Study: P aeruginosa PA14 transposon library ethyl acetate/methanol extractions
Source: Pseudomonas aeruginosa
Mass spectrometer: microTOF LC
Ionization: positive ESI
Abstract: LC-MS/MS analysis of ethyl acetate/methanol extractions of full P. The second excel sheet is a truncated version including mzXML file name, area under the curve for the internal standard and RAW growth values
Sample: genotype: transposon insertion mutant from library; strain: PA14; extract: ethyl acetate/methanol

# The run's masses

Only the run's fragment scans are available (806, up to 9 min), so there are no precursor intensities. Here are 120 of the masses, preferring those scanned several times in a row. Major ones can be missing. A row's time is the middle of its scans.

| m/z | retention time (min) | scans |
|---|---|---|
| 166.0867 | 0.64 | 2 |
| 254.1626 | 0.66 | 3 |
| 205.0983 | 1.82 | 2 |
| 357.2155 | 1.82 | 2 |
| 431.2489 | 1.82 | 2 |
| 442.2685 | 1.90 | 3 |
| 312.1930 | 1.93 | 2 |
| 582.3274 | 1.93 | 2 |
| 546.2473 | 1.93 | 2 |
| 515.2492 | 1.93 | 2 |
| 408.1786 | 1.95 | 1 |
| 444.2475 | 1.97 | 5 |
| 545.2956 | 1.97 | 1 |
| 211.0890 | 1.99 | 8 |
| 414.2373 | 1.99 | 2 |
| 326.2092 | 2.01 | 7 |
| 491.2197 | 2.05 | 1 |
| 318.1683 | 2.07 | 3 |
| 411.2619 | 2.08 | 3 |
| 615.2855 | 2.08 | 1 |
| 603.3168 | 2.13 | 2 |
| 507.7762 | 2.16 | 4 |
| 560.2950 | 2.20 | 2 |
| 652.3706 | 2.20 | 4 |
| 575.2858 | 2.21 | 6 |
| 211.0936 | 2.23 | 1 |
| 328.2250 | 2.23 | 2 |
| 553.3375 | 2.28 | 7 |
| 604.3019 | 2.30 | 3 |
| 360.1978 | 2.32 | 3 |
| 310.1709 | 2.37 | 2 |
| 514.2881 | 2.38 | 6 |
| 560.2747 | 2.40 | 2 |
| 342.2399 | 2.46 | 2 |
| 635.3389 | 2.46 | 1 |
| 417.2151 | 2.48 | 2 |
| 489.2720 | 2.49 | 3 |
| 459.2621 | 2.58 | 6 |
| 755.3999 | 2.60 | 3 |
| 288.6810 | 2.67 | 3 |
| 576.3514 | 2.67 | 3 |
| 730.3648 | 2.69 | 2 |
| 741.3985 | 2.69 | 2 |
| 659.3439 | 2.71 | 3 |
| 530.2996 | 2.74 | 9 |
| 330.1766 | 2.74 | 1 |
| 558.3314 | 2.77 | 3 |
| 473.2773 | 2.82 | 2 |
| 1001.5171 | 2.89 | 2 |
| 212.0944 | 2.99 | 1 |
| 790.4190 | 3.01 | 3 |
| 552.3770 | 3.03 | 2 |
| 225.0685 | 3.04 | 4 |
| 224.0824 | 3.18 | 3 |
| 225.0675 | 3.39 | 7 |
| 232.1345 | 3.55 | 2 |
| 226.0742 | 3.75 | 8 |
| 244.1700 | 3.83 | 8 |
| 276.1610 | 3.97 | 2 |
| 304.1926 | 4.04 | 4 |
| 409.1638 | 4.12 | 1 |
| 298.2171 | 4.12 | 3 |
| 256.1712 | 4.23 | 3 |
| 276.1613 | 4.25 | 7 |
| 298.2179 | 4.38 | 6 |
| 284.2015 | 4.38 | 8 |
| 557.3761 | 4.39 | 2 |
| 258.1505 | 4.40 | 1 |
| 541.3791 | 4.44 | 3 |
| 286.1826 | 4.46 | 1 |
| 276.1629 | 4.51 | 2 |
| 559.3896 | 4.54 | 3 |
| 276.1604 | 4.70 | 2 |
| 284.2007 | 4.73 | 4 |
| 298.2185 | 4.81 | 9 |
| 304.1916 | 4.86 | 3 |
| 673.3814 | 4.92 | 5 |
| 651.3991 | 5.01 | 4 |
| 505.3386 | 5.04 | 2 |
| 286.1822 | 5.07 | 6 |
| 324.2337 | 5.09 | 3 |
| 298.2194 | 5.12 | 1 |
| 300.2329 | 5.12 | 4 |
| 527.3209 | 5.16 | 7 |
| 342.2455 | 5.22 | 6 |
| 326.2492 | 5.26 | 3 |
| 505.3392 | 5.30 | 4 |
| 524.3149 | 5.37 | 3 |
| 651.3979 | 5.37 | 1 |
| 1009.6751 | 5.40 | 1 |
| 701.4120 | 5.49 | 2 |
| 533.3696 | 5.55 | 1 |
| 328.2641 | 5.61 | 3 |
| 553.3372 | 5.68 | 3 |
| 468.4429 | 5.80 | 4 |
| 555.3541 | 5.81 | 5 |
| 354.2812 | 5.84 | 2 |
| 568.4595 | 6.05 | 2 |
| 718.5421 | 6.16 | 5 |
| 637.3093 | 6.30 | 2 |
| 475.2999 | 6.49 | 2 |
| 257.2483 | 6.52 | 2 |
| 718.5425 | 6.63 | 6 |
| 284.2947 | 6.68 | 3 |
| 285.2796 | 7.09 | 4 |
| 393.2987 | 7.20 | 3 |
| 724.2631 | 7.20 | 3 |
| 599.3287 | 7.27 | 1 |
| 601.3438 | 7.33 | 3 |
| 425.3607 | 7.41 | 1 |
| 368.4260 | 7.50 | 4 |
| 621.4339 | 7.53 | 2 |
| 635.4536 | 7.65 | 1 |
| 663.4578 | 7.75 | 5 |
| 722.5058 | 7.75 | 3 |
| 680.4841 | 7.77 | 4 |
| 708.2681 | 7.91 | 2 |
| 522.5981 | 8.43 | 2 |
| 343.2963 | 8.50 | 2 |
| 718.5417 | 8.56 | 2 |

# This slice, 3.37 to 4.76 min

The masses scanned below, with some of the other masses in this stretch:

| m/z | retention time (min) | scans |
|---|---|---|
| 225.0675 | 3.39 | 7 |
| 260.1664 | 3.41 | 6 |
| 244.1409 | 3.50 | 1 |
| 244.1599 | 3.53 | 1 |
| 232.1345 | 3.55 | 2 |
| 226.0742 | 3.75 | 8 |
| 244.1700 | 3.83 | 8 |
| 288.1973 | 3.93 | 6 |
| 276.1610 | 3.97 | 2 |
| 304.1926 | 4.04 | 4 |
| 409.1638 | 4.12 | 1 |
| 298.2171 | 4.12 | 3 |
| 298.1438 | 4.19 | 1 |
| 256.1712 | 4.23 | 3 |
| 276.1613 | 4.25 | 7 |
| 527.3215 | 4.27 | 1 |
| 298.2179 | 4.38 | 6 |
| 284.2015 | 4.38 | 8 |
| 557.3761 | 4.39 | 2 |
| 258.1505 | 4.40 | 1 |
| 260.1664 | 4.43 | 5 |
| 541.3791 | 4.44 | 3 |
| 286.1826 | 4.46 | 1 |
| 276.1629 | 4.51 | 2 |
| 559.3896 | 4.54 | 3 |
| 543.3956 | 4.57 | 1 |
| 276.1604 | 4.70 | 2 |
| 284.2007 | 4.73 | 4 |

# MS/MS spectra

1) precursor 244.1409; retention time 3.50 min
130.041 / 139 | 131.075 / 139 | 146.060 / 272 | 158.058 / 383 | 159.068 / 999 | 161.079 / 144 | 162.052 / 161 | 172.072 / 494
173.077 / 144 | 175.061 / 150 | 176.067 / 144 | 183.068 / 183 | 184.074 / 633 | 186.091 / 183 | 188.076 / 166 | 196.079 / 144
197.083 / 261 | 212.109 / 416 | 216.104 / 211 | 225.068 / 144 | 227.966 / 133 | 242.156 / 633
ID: Probably not a sample metabolite as such: calcium adduct ion, CaC14H22N+. Confidence 0.56.

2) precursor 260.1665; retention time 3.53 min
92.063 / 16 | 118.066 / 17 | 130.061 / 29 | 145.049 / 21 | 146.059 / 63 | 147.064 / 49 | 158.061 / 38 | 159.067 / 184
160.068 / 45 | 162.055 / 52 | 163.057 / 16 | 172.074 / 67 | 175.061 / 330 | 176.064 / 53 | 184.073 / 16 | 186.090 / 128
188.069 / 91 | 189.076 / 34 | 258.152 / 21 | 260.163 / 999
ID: Probably not a sample metabolite as such: calcium adduct ion, CaC15H26N+. Confidence 0.70.

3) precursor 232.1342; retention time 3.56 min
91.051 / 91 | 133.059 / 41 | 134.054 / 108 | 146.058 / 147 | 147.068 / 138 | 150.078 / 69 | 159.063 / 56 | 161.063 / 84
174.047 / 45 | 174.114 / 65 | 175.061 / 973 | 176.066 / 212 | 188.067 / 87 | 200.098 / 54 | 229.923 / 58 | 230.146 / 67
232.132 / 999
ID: Ion C14H18NO2+, likely [M+H]+ of C14H17NO2; structure open. Confidence 0.86. Class: Quinolines and derivatives. A better scan would help confirm this.
Possible structures for C14H17NO2 [M+H]+ (probability):
- 0.14 3-hydroxy-2-pentyl-1H-quinolin-4-one, CCCCCc1nc2ccccc2c(O)c1O (in silico)
- 0.86 not listed

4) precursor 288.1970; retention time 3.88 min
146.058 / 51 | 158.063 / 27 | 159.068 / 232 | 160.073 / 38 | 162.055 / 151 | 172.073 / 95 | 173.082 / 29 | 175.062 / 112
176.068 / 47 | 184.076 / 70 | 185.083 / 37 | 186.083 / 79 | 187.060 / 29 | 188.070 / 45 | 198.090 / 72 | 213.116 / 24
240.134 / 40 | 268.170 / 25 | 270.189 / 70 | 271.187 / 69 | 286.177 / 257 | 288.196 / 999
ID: Composition C18H26NO2+; not identified further.

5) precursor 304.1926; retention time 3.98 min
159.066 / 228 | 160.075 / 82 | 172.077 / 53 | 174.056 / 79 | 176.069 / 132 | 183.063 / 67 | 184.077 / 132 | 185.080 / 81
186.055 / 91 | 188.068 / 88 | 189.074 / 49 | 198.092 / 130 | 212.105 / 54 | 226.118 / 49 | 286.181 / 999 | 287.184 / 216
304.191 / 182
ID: Tentative composition C18H26NO3+. Confidence 0.61.
Assigned peaks:
- 304.191 precursor
- 286.181 C18H24NO2+ loss of H2O
- 176.069 C10H10NO2+
- 174.056 C10H8NO2+
- 172.077 C11H10NO+
- 160.075 C10H10NO+

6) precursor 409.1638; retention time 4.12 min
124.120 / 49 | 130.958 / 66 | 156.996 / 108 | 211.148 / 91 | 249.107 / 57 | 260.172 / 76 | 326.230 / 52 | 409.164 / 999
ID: Tentative composition C22H26NaO6+. A better scan would help confirm this.

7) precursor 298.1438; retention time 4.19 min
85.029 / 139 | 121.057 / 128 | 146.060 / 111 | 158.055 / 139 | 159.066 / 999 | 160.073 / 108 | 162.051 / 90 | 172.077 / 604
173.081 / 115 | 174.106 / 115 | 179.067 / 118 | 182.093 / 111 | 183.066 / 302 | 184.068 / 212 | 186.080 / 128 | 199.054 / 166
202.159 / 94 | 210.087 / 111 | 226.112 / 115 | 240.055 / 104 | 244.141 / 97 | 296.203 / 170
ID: Tentative composition C18H20NO3+. Confidence 0.59.
Assigned peaks:
- 172.077 C11H10NO+
- 146.060 C9H8NO+
- 85.029 C4H5O2+

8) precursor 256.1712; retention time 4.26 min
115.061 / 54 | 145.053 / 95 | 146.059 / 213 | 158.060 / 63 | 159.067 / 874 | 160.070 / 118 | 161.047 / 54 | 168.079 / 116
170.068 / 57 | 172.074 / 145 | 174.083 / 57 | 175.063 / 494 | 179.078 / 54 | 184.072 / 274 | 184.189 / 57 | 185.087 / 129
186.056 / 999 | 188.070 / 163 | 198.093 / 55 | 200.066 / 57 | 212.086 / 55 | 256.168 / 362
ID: Tentative composition C17H22NO+. Some main peaks are unassigned, so the spectrum may be mixed.

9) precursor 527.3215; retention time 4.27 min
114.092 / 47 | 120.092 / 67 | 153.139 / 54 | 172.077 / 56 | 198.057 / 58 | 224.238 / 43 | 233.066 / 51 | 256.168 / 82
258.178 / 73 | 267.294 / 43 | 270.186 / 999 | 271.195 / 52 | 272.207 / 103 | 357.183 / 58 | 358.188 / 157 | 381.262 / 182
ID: Tentatively Rha-C10-C10, CCCCCCCC(CC(=O)O)OC(=O)CC(CCCCCCC)OC1OC(C)C(O)C(O)C1O or a related isomer (C26H48O9, [M+Na]+). Confidence 0.63.
Assigned peaks:
- 381.262 C20H38NaO5+

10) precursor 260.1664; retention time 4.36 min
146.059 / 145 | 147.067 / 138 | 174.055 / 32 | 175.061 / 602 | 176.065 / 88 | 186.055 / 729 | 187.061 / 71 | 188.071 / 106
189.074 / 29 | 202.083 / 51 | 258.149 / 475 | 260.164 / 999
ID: Ion C16H22NO2+, likely [M+H]+ of C16H21NO2; structure open.

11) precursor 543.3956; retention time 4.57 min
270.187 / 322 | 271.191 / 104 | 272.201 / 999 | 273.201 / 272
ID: Tentative composition C36H51N2O2+. Confidence 0.82.
Assigned peaks:
- 272.201 C18H26NO+
- 270.187 C18H24NO+

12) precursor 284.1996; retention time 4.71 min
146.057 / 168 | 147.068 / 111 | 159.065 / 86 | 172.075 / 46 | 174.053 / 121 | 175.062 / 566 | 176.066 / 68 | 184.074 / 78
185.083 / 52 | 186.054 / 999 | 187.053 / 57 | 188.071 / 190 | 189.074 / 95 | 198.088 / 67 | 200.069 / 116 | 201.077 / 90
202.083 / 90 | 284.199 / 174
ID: Probably not a sample metabolite as such: calcium adduct ion, CaC13H30N3O+. Confidence 0.91.

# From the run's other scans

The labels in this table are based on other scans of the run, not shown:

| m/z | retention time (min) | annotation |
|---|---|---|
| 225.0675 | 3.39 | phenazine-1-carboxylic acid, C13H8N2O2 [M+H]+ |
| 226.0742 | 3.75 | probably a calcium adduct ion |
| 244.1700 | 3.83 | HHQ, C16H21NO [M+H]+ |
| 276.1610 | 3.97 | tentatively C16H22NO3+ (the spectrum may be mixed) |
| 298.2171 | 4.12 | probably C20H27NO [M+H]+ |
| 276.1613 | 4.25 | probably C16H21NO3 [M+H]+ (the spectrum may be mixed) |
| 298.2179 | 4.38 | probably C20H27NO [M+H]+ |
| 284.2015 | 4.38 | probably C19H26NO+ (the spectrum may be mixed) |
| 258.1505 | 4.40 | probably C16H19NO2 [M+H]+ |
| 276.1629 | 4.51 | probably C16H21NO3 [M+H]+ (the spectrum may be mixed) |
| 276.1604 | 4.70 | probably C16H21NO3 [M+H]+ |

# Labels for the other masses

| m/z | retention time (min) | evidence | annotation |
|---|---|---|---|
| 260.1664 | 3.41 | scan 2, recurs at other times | probably a calcium adduct ion (perhaps background, or a peak's tail) |
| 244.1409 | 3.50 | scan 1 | probably a calcium adduct ion |
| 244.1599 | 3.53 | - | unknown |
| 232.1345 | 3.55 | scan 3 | probably C14H17NO2 [M+H]+ |
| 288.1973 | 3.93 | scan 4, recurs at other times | probably C18H26NO2+ (perhaps background, or a peak's tail) |
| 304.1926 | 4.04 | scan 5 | tentatively C18H26NO3+ |
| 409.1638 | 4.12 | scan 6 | tentatively C22H26NaO6+ |
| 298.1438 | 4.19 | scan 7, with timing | tentatively C18H20NO3+, though it may just be [M+Na]+ of the molecule that gives 276.1613 (C16H21NO3) |
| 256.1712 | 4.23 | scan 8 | tentatively C17H22NO+ (the spectrum may be mixed) |
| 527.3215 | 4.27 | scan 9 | tentatively Rha-C10-C10 or an isomer, C26H48O9 [M+Na]+ |
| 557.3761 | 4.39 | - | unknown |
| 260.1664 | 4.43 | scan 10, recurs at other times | probably C16H21NO2 [M+H]+ (perhaps background, or a peak's tail) |
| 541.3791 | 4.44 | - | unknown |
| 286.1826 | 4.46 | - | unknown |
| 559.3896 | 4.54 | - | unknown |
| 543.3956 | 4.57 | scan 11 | tentatively C36H51N2O2+ |
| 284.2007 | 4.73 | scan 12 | probably a calcium adduct ion |